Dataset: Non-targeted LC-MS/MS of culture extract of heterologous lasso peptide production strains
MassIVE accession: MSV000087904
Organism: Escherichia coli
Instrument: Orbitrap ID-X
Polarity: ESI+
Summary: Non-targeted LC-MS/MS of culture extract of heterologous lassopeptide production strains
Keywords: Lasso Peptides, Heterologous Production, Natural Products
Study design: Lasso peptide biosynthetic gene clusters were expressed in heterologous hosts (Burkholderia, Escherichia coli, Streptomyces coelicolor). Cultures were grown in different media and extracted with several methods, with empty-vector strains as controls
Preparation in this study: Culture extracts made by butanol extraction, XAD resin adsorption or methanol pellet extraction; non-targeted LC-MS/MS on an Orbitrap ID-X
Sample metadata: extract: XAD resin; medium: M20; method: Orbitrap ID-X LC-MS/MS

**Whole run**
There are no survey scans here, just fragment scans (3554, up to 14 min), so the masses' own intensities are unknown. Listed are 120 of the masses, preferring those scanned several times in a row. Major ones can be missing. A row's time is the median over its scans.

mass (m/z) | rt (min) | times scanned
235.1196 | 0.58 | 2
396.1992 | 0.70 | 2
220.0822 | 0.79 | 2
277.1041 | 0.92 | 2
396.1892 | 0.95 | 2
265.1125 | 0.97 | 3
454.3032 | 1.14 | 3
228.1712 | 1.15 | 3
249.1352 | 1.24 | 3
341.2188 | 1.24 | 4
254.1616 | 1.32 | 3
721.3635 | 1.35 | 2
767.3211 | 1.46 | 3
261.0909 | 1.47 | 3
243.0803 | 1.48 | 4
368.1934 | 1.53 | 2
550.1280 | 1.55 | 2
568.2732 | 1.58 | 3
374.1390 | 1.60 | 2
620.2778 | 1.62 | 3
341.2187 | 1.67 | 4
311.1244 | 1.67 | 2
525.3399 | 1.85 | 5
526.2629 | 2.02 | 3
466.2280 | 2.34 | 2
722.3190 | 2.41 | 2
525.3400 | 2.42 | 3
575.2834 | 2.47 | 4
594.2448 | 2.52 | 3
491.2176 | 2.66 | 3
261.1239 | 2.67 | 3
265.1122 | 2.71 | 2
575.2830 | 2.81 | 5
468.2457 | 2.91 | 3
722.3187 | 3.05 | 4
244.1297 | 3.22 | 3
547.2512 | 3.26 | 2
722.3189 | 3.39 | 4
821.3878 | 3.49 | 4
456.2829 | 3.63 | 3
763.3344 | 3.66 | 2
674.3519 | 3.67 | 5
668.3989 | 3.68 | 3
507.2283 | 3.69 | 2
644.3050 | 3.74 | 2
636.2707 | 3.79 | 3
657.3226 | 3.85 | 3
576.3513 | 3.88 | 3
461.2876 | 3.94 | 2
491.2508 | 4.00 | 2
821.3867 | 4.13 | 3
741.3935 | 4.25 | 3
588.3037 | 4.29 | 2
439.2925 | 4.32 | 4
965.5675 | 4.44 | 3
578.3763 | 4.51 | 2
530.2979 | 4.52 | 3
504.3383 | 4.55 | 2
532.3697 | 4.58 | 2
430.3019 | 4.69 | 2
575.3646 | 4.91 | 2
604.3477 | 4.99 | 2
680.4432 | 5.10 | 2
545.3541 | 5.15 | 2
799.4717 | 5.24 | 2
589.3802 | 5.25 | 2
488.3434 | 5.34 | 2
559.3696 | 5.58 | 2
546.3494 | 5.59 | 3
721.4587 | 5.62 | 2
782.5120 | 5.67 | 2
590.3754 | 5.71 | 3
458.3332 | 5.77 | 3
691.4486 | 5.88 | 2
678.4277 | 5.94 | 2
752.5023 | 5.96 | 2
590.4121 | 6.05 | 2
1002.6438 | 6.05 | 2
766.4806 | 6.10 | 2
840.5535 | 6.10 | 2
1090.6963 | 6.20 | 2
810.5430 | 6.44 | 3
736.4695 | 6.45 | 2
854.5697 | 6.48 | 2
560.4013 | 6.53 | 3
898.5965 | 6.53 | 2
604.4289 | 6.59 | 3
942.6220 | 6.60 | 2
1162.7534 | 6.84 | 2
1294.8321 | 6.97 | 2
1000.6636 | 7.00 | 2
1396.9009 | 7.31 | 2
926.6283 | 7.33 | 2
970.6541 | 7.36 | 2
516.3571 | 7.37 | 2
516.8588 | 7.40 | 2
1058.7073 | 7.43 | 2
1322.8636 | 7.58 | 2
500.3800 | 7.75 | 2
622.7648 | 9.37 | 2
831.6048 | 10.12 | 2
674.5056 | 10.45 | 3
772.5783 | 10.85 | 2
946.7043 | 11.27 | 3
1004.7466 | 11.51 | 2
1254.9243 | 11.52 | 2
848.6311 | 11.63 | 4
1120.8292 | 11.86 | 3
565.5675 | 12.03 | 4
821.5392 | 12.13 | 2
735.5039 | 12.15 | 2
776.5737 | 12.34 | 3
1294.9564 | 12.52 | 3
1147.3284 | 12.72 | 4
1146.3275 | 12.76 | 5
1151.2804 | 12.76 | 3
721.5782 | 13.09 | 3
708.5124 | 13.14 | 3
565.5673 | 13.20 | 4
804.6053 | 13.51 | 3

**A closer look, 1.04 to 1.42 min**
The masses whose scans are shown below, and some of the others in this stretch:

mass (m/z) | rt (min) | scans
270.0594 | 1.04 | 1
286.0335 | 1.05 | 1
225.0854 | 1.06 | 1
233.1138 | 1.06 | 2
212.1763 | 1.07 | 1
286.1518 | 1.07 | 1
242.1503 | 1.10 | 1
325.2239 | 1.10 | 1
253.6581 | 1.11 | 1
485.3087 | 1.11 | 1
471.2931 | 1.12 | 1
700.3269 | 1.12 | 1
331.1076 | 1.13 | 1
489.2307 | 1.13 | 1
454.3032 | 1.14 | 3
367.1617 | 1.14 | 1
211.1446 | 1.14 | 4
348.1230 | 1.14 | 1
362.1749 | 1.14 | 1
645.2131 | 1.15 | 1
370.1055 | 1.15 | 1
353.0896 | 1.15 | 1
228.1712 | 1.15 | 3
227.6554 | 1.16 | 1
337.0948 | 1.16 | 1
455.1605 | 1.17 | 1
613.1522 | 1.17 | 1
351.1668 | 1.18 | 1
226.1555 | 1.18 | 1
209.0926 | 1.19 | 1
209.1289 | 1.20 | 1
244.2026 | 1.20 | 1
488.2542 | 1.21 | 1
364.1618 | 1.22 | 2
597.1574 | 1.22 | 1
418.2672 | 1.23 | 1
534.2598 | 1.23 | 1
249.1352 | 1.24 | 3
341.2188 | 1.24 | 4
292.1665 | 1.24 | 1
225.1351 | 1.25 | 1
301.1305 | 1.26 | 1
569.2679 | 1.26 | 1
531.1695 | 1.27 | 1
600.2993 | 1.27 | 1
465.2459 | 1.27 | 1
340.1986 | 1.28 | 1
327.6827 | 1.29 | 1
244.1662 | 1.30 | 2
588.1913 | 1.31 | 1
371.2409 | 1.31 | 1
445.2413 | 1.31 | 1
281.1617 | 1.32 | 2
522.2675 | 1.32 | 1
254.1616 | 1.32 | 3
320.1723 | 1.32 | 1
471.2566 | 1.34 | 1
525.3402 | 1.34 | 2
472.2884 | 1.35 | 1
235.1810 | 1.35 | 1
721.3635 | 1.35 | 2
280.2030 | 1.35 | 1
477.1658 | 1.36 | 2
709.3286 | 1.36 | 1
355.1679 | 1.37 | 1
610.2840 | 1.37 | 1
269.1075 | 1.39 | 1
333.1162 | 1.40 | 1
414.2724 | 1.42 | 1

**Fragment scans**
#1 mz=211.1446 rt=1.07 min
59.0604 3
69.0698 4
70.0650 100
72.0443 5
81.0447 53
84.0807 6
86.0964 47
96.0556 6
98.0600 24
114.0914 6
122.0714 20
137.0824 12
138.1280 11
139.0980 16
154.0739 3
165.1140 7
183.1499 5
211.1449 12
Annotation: C11H18N2O2, [M+H]+: Cyclo(proline-leucine) or an isomer (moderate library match). CC(C)CC1NC(=O)C2CCCN2C1=O.
Assigned peaks: 70.0650: C4H8N+ (loss of C7H11NO2); 72.0443: C3H6NO+ (loss of C8H13NO); 86.0964: C5H12N+ (loss of C6H7NO2); 98.0600: C5H8NO+ (loss of C6H11NO); 114.0914: C6H12NO+ (loss of C5H7NO); 138.1280: C9H16N+ (loss of C2H3NO2); 183.1499: C10H19N2O+ (loss of CO); 211.1449: precursor

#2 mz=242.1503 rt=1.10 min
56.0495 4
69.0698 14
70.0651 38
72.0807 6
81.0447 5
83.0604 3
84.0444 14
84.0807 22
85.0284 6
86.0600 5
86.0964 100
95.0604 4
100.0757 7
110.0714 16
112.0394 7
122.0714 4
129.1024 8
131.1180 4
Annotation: Formula candidates: C11H20N3O3+, score 0.79. The first would be C11H19N3O3 as [M+H]+. Under C11H20N3O3+: fragment formulas: 129.1024 C6H13N2O+, 122.0714 C6H8N3+, 112.0394 C5H6NO2+, 110.0714 C5H8N3+, 100.0757 C5H10NO+, 86.0964 C5H12N+, 86.0600 C4H8NO+, 85.0284 C4H5O2+, 84.0807 C5H10N+, 84.0444 C4H6NO+, 81.0447 C4H5N2+, 72.0807 C4H10N+, 70.0651 C4H8N+, 69.0698 C5H9+. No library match.

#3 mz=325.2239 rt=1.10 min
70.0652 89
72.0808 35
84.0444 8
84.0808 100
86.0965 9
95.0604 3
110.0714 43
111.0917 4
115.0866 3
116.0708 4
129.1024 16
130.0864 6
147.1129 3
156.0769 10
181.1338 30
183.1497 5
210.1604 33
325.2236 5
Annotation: Likely formula C16H28N4O3 ([M+H]+, ion C16H29N4O3+).
Assigned peaks: 70.0652: C4H8N+; 72.0808: C4H10N+; 84.0444: C4H6NO+; 84.0808: C5H10N+; 86.0965: C5H12N+; 110.0714: C5H8N3+; 129.1024: C6H13N2O+ (loss of C10H16N2O2); 130.0864: C6H12NO2+ (loss of C10H17N3O); 156.0769: C6H10N3O2+ (loss of C10H19NO); 181.1338: C10H17N2O+ (loss of C6H12N2O2); 183.1497: C10H19N2O+ (loss of C6H10N2O2); 210.1604: C11H20N3O+ (loss of C5H9NO2); 325.2236: precursor
Ranked candidates: 0.08 CC(C)C1NC(=O)C(CCCCN)NC(=O)C2CCCN2C1=O as [M+H]+ (in silico); 0.04 CC(C)C1NC(=O)C2CCCN2C(=O)C(CCCCN)NC1=O as [M+H]+ (in silico); 0.04 Lys-Val-Pro, CC(C)C(NC(=O)C(N)CCCCN)C(=O)N1CCCC1C(=O)O as [M+H-H2O]+; 0.84 not listed

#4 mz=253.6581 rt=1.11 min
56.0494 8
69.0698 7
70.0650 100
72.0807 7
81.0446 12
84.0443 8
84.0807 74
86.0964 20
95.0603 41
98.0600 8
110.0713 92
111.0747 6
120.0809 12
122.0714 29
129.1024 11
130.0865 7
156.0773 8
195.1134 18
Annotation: No formula scored well. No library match.

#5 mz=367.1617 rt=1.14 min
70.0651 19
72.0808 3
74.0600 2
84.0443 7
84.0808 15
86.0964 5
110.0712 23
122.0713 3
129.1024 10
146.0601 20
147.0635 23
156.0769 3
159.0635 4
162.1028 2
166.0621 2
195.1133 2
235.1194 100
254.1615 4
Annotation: Neutral losses: C5H8O4 to 235.1194. Low-mass fragments fit 129.1024 C6H13N2O+, 110.0712 C5H8N3+, 86.0964 C5H12N+, 84.0808 C5H10N+, 84.0443 C4H6NO+, 70.0651 C4H8N+. Possible markers: 110.0712 (histidine immonium), 70.0651 (proline immonium). Formula candidates: C16H23N4O6+, score 0.43. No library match.

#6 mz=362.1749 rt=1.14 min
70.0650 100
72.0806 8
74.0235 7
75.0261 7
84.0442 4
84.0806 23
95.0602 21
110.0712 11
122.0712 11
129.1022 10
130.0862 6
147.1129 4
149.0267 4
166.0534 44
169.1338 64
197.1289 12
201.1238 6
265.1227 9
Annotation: Formula candidates: C15H28N3O5S+, score 0.56. The first would be C15H27N3O5S as [M+H]+. Under C15H28N3O5S+: assigned product ions: 265.1227 C10H21N2O4S+, 201.1238 C9H17N2O3+, 197.1289 C10H17N2O2+, 169.1338 C9H17N2O+, 166.0534 C5H12NO3S+, 149.0267 C5H9O3S+, 147.1129 C6H15N2O2+, 130.0862 C6H12NO2+, 129.1022 C6H13N2O+, 122.0712 C6H8N3+, 110.0712 C5H8N3+, 95.0602 C5H7N2+, 84.0806 C5H10N+, 75.0261 C3H7S+, 74.0235 C2H4NO2+, 72.0806 C4H10N+, 70.0650 C4H8N+. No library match.

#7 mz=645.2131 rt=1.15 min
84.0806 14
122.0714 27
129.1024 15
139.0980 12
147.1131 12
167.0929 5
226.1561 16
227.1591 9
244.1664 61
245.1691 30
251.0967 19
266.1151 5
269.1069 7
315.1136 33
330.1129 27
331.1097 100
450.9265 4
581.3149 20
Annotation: Low-mass fragments fit 147.1131 C6H15N2O2+, 139.0980 C6H11N4+, 129.1024 C6H13N2O+, 122.0714 C6H8N3+, 84.0806 C5H10N+. No formula scored well. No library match.

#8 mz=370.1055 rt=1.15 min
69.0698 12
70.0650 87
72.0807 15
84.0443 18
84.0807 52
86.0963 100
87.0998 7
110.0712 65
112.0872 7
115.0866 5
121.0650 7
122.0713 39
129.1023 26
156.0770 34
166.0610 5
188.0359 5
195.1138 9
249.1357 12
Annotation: Tentative composition C13H21N3NaO6S+. This ion alone may not settle the call.
Assigned peaks: 69.0698: C5H9+; 70.0650: C4H8N+; 72.0807: C4H10N+; 84.0443: C4H6NO+; 84.0807: C5H10N+; 86.0963: C5H12N+; 110.0712: C5H8N3+; 112.0872: C5H10N3+; 115.0866: C5H11N2O+; 121.0650: C8H9O+; 122.0713: C6H8N3+; 129.1023: C6H13N2O+; 156.0770: C6H10N3O2+; 166.0610: C7H8N3O2+; 188.0359: C5H11NNaO3S+ (loss of C8H10N2O3)

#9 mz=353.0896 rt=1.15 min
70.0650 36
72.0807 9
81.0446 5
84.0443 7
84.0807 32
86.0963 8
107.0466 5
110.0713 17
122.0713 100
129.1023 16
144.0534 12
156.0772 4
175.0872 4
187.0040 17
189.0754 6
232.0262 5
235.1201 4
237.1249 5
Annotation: Likely formula C12H18N4O5S ([M+Na]+, ion C12H18N4NaO5S+). This ion alone may not settle the call.
Assigned peaks: 70.0650: C4H8N+; 72.0807: C4H10N+; 81.0446: C4H5N2+; 84.0443: C4H6NO+; 84.0807: C5H10N+; 86.0963: C5H12N+; 107.0466: C5H8NaO+; 110.0713: C5H8N3+; 122.0713: C6H8N3+; 129.1023: C6H13N2O+; 144.0534: C6H7N3Na+; 187.0040: C5H8NaO4S+ (loss of C7H10N4O); 235.1201: C11H15N4O2+ (loss of CH3NaO3S)

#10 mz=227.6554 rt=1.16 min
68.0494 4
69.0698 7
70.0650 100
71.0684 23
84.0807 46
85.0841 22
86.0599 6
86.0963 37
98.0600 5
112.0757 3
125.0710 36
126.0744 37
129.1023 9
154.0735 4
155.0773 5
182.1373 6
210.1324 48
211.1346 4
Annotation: No formula scored well. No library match.

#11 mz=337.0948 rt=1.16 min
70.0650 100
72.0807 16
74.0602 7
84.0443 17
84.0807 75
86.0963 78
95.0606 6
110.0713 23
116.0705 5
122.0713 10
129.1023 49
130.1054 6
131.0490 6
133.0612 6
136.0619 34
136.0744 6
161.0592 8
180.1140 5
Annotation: Low-mass fragments fit 136.0619 C5H6N5+, 129.1023 C6H13N2O+, 122.0713 C6H8N3+, 116.0705 C5H10NO2+, 110.0713 C5H8N3+, 95.0606 C5H7N2+, 86.0963 C5H12N+, 84.0807 C5H10N+, 84.0443 C4H6NO+, 74.0602 C3H8NO+, 72.0807 C4H10N+, 70.0650 C4H8N+. Possible markers: 136.0619 (protonated adenine), 110.0713 (histidine immonium), 86.0963 (leucine or isoleucine immonium). No formula scored well. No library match.

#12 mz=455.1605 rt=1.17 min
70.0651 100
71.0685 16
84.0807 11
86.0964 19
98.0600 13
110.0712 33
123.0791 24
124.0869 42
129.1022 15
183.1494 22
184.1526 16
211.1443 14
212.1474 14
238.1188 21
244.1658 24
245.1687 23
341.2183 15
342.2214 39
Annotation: Low-mass fragments fit 129.1022 C6H13N2O+, 124.0869 C6H10N3+, 110.0712 C5H8N3+, 98.0600 C5H8NO+, 86.0964 C5H12N+, 84.0807 C5H10N+, 70.0651 C4H8N+. Possible markers: 110.0712 (histidine immonium), 86.0964 (leucine or isoleucine immonium), 70.0651 (proline immonium). No formula scored well. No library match.

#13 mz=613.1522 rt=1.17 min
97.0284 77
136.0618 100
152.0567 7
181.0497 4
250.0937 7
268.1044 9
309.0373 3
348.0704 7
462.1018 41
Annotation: Likely formula C20H25N10O11P ([M+H]+, ion C20H26N10O11P+). Class: Purine nucleotides.
Assigned peaks: 97.0284: C5H5O2+; 136.0618: C5H6N5+; 152.0567: C5H6N5O+; 181.0497: C9H9O4+; 250.0937: C10H12N5O3+; 268.1044: C10H14N5O4+
Ranked candidates for C20H25N10O11P [M+H]+: 0.14 Nc1nc2c(ncn2C2OC(CO)C(OP(=O)(O)OCC3OC(n4cnc5c(N)ncnc54)C(O)C3O)C2O)c(=O)[nH]1; 0.10 Nc1nc2c(ncn2C2OC(CO)C(O)C2OP(=O)(O)OCC2OC(n3cnc4c(N)ncnc43)C(O)C2O)c(=O)[nH]1; 0.08 Nc1nc2c(ncn2C2OC(COP(=O)(O)OC3C(CO)OC(n4cnc5c(N)ncnc54)C3O)C(O)C2O)c(=O)[nH]1; 0.68 not listed

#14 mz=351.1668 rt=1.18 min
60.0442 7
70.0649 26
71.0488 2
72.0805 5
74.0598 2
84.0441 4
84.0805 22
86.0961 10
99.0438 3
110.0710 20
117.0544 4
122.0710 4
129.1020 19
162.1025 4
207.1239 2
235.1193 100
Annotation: Low-mass fragments fit 129.1020 C6H13N2O+, 110.0710 C5H8N3+, 86.0961 C5H12N+, 84.0805 C5H10N+, 70.0649 C4H8N+, 60.0442 C2H6NO+. Possible markers: 110.0710 (histidine immonium), 84.0805 (lysine or pipecolate immonium), 70.0649 (proline immonium). Formula candidates: C16H23N4O5+, score 0.41. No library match.

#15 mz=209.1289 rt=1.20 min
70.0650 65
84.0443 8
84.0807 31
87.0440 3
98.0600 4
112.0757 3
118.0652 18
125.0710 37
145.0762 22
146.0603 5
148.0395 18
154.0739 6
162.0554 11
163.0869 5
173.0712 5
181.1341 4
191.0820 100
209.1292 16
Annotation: Tentative composition C11H17N2O2+.
Assigned peaks: 70.0650: C4H8N+ (loss of C7H9NO2); 84.0443: C4H6NO+ (loss of C7H11NO); 84.0807: C5H10N+ (loss of C6H7NO2); 98.0600: C5H8NO+ (loss of C6H9NO); 118.0652: C8H8N+ (loss of C3H9NO2); 125.0710: C6H9N2O+ (loss of C5H8O); 145.0762: C9H9N2+; 146.0603: C9H8NO+; 163.0869: C9H11N2O+ (loss of C2H6O); 209.1292: precursor

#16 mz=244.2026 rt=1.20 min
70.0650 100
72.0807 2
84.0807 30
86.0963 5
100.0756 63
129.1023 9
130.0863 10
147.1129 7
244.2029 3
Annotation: Likely formula C12H25N3O2 ([M+H]+, ion C12H26N3O2+).
Assigned peaks: 70.0650: C4H8N+ (loss of C8H18N2O2); 84.0807: C5H10N+ (loss of C7H16N2O2); 86.0963: C5H12N+ (loss of C7H14N2O2); 100.0756: C5H10NO+ (loss of C7H16N2O); 129.1023: C6H13N2O+ (loss of C6H13NO); 130.0863: C6H12NO2+ (loss of C6H14N2); 147.1129: C6H15N2O2+ (loss of C6H11N); 244.2029: precursor
Ranked candidates for C12H25N3O2 [M+H]+: 0.17 CCC(=O)NCCCCNCCCNC(C)=O (in silico); 0.83 not listed

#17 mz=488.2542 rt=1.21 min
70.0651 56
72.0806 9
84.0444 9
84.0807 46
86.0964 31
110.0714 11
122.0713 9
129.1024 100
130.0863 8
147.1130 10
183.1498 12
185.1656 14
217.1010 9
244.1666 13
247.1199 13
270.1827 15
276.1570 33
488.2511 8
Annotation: Low-mass fragments fit 147.1130 C6H15N2O2+, 130.0863 C6H12NO2+, 129.1024 C6H13N2O+, 122.0713 C6H8N3+, 110.0714 C5H8N3+, 86.0964 C5H12N+, 84.0807 C5H10N+, 84.0444 C4H6NO+, 72.0806 C4H10N+, 70.0651 C4H8N+. Possible markers: 86.0964 (leucine or isoleucine immonium), 84.0807 (lysine or pipecolate immonium), 70.0651 (proline immonium). No formula scored well. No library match.

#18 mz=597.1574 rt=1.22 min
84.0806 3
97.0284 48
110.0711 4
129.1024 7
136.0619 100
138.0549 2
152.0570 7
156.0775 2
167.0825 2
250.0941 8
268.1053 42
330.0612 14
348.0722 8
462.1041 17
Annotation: [M+H]+ of C20H25N10O10P; a weak lead is Nc1ncnc2c1ncn2C1OC(COP(=O)(O)OC2C(CO)OC(n3cnc4c(N)ncnc43)C2O)C(O)C1O or something close to it.
Assigned peaks: 97.0284: C5H5O2+; 129.1024: C6H13N2O+; 136.0619: C5H6N5+; 152.0570: C5H6N5O+; 250.0941: C10H12N5O3+
Ranked candidates for C20H25N10O10P [M+H]+: 0.32 Nc1ncnc2c1ncn2C1OC(COP(=O)(O)OC2C(CO)OC(n3cnc4c(N)ncnc43)C2O)C(O)C1O; 0.10 Nc1ncnc2c1ncn2C1OC(COP(=O)(O)OC2C(O)C(CO)OC2n2cnc3c(N)ncnc32)C(O)C1O; 0.04 Nc1ncnc2c1ncn2C1OC(COP(=O)(O)OCC2OC(n3cnc4c(N)ncnc43)C(O)C2O)C(O)C1O; 0.04 COC1OC(n2cnc3c(N)ncnc32)C(O)C1OP(=O)(O)OCC1OC(n2cnc3c(N)ncnc32)C(O)C1O; 0.50 not listed

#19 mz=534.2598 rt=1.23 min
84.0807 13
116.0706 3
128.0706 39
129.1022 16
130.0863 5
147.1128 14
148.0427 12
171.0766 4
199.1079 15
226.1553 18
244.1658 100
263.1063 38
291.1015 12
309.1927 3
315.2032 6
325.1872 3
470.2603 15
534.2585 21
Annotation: Low-mass fragments fit 147.1128 C6H15N2O2+, 130.0863 C6H12NO2+, 129.1022 C6H13N2O+, 128.0706 C6H10NO2+, 84.0807 C5H10N+. Formula candidates: C22H40N5O8S+, score 0.23. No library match.

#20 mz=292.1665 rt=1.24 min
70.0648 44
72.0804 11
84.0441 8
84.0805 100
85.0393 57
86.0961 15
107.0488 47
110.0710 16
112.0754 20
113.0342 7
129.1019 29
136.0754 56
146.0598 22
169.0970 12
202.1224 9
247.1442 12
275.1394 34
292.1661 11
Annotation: The ion is C15H22N3O3+. Class: Carboxylic acids and derivatives. A better scan would help confirm this.
Assigned peaks: 70.0648: C4H8N+; 72.0804: C4H10N+; 84.0441: C4H6NO+; 84.0805: C5H10N+; 85.0393: C3H5N2O+; 86.0961: C5H12N+; 107.0488: C7H7O+ (loss of C8H15N3O2); 110.0710: C5H8N3+ (loss of C10H14O3); 112.0754: C6H10NO+ (loss of C9H12N2O2); 113.0342: C4H5N2O2+ (loss of C11H17NO); 129.1019: C6H13N2O+ (loss of C9H9NO2); 136.0754: C8H10NO+ (loss of C7H12N2O2); 146.0598: C9H8NO+ (loss of C6H14N2O2); 169.0970: C8H13N2O2+ (loss of C7H9NO); 202.1224: C13H16NO+ (loss of C2H6N2O2); 247.1442: C14H19N2O2+ (loss of CH3NO); 275.1394: C15H19N2O3+ (loss of NH3); 292.1661: precursor

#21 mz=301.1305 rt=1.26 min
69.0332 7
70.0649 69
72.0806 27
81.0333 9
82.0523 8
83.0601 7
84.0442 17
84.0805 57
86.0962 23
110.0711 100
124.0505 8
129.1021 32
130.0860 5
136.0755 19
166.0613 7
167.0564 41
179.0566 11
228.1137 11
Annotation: Likely formula C15H16N4O3 ([M+H]+, ion C15H17N4O3+). A better scan would help confirm this.
Assigned peaks: 69.0332: C4H5O+; 70.0649: C4H8N+; 72.0806: C4H10N+; 81.0333: C5H5O+; 83.0601: C4H7N2+; 84.0442: C4H6NO+; 84.0805: C5H10N+; 86.0962: C5H12N+; 110.0711: C5H8N3+ (loss of C10H9NO3); 124.0505: C5H6N3O+ (loss of C10H11NO2); 130.0860: C6H12NO2+ (loss of C9H5N3O); 136.0755: C8H10NO+ (loss of C7H7N3O2); 166.0613: C7H8N3O2+ (loss of C8H9NO); 167.0564: C6H7N4O2+ (loss of C9H10O); 179.0566: C7H7N4O2+ (loss of C8H10O); 228.1137: C13H14N3O+ (loss of C2H3NO2)
Ranked candidates: 0.17 O=C1NC(Cc2cnc[nH]2)C(=O)NC1Cc1ccc(O)cc1 as [M+H]+ (in silico); 0.05 YH dipeptide, NC(Cc1ccc(O)cc1)C(=O)NC(Cc1cnc[nH]1)C(=O)O as [M+H-H2O]+; 0.78 not listed

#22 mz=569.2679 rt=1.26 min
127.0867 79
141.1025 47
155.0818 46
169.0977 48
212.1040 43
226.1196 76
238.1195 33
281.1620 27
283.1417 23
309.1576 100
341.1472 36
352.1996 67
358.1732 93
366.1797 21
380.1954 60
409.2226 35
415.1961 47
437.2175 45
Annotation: Low-mass fragments fit 169.0977 C8H13N2O2+, 155.0818 C7H11N2O2+, 141.1025 C7H13N2O+, 127.0867 C6H11N2O+. No formula scored well. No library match.

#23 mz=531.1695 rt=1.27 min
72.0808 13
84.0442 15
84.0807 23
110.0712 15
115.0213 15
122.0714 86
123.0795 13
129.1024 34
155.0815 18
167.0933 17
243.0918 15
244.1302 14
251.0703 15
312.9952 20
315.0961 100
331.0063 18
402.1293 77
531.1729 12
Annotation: Low-mass fragments fit 155.0815 C7H11N2O2+, 129.1024 C6H13N2O+, 122.0714 C6H8N3+, 110.0712 C5H8N3+, 84.0807 C5H10N+, 84.0442 C4H6NO+, 72.0808 C4H10N+. Possible markers: 110.0712 (histidine immonium), 84.0807 (lysine or pipecolate immonium). No formula scored well. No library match.

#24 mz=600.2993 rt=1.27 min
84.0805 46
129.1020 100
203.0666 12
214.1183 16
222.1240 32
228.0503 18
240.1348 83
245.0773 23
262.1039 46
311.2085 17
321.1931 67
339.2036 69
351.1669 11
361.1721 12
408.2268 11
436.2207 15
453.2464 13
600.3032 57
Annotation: Low-mass fragments fit 129.1020 C6H13N2O+, 84.0805 C5H10N+. Possible markers: 84.0805 (lysine or pipecolate immonium). No formula scored well. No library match.

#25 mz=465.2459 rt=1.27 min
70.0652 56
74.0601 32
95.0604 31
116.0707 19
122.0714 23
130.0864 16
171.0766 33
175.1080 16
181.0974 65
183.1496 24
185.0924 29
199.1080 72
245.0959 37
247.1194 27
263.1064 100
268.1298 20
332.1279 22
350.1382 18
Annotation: Tentative composition C21H33N6O6+. This ion alone may not settle the call.
Assigned peaks: 70.0652: C4H8N+; 74.0601: C3H8NO+; 95.0604: C5H7N2+; 116.0707: C5H10NO2+; 122.0714: C6H8N3+; 130.0864: C6H12NO2+; 171.0766: C7H11N2O3+; 175.1080: C7H15N2O3+; 181.0974: C9H13N2O2+; 183.1496: C10H19N2O+; 185.0924: C8H13N2O3+; 199.1080: C9H15N2O3+; 247.1194: C12H15N4O2+; 268.1298: C12H18N3O4+ (loss of C9H15N3O2); 332.1279: C19H16N4O2+•; 350.1382: C19H18N4O3+•

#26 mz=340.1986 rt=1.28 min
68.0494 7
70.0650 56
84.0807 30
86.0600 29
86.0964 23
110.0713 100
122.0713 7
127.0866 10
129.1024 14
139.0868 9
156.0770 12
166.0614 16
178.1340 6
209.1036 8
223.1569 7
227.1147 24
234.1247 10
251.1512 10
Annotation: [M+H]+ of C15H25N5O4; a weak lead is CC(C)CC(N)C(=O)NC(Cc1cnc[nH]1)C(=O)NC(C)C(=O)O or something close to it.
Assigned peaks: 68.0494: C4H6N+; 70.0650: C4H8N+; 84.0807: C5H10N+; 86.0600: C4H8NO+; 86.0964: C5H12N+; 110.0713: C5H8N3+; 122.0713: C6H8N3+; 127.0866: C6H11N2O+; 129.1024: C6H13N2O+; 139.0868: C7H11N2O+; 156.0770: C6H10N3O2+ (loss of C9H16N2O2); 166.0614: C7H8N3O2+ (loss of C8H18N2O2); 178.1340: C10H16N3+ (loss of C5H10N2O4); 209.1036: C9H13N4O2+ (loss of C6H13NO2); 227.1147: C9H15N4O3+ (loss of C6H11NO); 234.1247: C12H16N3O2+ (loss of C3H10N2O2); 251.1512: C12H19N4O2+ (loss of C3H7NO2)

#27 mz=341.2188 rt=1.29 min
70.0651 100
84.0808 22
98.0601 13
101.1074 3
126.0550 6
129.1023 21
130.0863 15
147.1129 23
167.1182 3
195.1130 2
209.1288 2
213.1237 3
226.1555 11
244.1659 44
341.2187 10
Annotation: Neutral formula C16H28N4O4 ([M+H]+); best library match prolylprolyllysine, SMILES NCCCCC(NC(=O)C1CCCN1C(=O)C1CCCN1)C(=O)O.
Assigned peaks: 70.0651: C4H8N+ pyrrolinium (proline/pyrrolidine immonium); 84.0808: C5H10N+; 98.0601: C5H8NO+ (*C(=O)C1CCCN1); 101.1074: C5H13N2+; 126.0550: C6H8NO2+; 129.1023: C6H13N2O+; 130.0863: C6H12NO2+ (*C(CCCCN)C(=O)O); 147.1129: C6H15N2O2+ (*NC(CCCCN)C(=O)O); 167.1182: C9H15N2O+ (*C1CCCN1C(=O)C1CCCN1); 195.1130: C10H15N2O2+ (*C(=O)C1CCCN1C(=O)C1CCCN1); 209.1288: C11H17N2O2+ (loss of C5H12N2O2); 213.1237: C10H17N2O3+ (loss of C6H12N2O); 226.1555: C11H20N3O2+ (loss of C5H9NO2); 244.1659: C11H22N3O3+ (*N1CCCC1C(=O)NC(CCCCN)C(=O)O); 341.2187: precursor

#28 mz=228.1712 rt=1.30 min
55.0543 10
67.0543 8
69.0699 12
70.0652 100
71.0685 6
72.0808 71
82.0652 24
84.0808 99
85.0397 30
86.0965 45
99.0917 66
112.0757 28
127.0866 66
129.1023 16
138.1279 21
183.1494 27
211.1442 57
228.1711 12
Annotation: The ion is C11H22N3O2+.
Assigned peaks: 55.0543: C4H7+ (loss of C7H15N3O2); 67.0543: C5H7+ (loss of C6H15N3O2); 69.0699: C5H9+ (loss of C6H13N3O2); 70.0652: C4H8N+ (loss of C7H14N2O2); 72.0808: C4H10N+ (loss of C7H12N2O2); 82.0652: C5H8N+ (loss of C6H14N2O2); 84.0808: C5H10N+ (loss of C6H12N2O2); 85.0397: C3H5N2O+ (loss of C8H17NO); 86.0965: C5H12N+ (loss of C6H10N2O2); 99.0917: C5H11N2+ (loss of C6H11NO2); 112.0757: C6H10NO+ (loss of C5H12N2O); 127.0866: C6H11N2O+ (loss of C5H11NO); 129.1023: C6H13N2O+ (loss of C5H9NO); 138.1279: C9H16N+ (loss of C2H6N2O2); 183.1494: C10H19N2O+ (loss of CH3NO); 211.1442: C11H19N2O2+ (loss of NH3); 228.1711: precursor

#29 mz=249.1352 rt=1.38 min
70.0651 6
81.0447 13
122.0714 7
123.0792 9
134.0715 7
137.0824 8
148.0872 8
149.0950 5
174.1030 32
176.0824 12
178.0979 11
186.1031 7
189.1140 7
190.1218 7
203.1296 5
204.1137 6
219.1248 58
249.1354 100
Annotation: Tentative composition C12H17N4O2+.
Assigned peaks: 70.0651: C4H8N+ (loss of C8H9N3O2); 81.0447: C4H5N2+ (loss of C8H12N2O2); 122.0714: C6H8N3+ (loss of C6H9NO2); 123.0792: C6H9N3+•; 134.0715: C7H8N3+ (loss of C5H9NO2); 137.0824: C6H9N4+ (loss of C6H8O2); 148.0872: C8H10N3+ (loss of C4H7NO2); 174.1030: C10H12N3+ (loss of C2H5NO2); 176.0824: C9H10N3O+ (loss of C3H7NO); 178.0979: C9H12N3O+ (loss of C3H5NO); 186.1031: C11H12N3+ (loss of CH5NO2); 189.1140: C10H13N4+ (loss of C2H4O2); 203.1296: C11H15N4+ (loss of CH2O2); 204.1137: C11H14N3O+ (loss of CH3NO); 219.1248: C11H15N4O+ (loss of CH2O); 249.1354: precursor

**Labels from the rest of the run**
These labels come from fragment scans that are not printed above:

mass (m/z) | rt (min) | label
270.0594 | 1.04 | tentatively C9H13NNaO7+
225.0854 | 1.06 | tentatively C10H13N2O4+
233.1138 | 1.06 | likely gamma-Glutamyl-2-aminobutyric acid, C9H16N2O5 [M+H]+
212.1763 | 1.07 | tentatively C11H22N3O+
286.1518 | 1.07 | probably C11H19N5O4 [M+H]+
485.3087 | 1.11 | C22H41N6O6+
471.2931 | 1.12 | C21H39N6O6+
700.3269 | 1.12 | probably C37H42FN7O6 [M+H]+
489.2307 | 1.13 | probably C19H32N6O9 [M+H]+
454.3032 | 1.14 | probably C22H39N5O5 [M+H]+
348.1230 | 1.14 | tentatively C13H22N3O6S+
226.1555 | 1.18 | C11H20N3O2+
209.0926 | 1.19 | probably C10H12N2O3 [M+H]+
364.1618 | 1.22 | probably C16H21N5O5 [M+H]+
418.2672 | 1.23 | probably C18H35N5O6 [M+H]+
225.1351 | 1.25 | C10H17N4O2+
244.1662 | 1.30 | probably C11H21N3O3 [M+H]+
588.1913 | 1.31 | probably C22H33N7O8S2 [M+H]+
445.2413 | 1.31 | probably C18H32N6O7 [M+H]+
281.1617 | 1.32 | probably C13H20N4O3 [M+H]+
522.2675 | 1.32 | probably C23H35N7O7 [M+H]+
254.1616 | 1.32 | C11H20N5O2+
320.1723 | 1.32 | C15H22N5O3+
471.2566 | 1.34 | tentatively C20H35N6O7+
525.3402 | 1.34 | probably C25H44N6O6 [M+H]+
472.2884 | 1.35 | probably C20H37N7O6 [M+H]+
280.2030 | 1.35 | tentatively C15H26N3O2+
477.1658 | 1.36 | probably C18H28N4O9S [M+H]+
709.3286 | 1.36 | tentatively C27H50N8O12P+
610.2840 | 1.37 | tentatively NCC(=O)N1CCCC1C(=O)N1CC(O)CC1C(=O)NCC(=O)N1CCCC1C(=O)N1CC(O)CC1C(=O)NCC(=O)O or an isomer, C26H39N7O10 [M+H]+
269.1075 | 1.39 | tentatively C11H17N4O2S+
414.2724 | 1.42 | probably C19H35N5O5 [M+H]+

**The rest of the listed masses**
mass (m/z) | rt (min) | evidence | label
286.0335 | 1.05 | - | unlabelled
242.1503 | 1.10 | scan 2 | unlabelled
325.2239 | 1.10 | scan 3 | probably C16H28N4O3 [M+H]+
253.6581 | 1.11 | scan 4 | unlabelled
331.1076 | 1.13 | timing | probably [M+H]+ of the molecule that gives 353.0896 (C12H18N4O5S)
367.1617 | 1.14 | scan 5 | unlabelled
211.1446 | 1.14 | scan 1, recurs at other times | tentatively Cyclo(proline-leucine) or an isomer, C11H18N2O2 [M+H]+ (perhaps background, or a peak's tail)
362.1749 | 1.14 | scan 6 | unlabelled
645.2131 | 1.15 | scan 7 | unlabelled
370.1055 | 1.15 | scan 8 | tentatively C13H21N3NaO6S+
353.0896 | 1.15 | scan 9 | probably C12H18N4O5S [M+Na]+
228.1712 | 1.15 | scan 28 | C11H22N3O2+
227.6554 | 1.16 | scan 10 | unlabelled
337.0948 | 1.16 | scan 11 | unlabelled
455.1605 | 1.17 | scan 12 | unlabelled
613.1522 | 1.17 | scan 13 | probably C20H25N10O11P [M+H]+
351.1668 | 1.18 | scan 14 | unlabelled
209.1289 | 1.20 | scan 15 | tentatively C11H17N2O2+
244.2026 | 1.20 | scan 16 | probably C12H25N3O2 [M+H]+
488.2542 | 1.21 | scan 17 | unlabelled
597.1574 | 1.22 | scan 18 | tentatively Nc1ncnc2c1ncn2C1OC(COP(=O)(O)OC2C(CO)OC(n3cnc4c(N)ncnc43)C2O)C(O)C1O or an isomer, C20H25N10O10P [M+H]+
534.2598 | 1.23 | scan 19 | unlabelled
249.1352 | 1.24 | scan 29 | tentatively C12H17N4O2+
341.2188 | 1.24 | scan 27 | putatively prolylprolyllysine, C16H28N4O4 [M+H]+
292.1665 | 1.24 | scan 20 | probably C15H22N3O3+
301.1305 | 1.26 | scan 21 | probably C15H16N4O3 [M+H]+
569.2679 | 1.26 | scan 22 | unlabelled
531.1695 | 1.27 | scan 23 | unlabelled
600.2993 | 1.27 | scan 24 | unlabelled
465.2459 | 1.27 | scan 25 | tentatively C21H33N6O6+
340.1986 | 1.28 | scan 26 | tentatively CC(C)CC(N)C(=O)NC(Cc1cnc[nH]1)C(=O)NC(C)C(=O)O or an isomer, C15H25N5O4 [M+H]+
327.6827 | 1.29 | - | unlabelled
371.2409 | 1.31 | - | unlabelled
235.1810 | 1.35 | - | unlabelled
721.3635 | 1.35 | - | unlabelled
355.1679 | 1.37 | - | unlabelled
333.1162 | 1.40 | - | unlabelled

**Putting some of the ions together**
- At 1.15 min, 2 masses probably come from one molecule, C12H18N4O5S: 353.0896 [M+Na]+ and 331.1076 [M+H]+.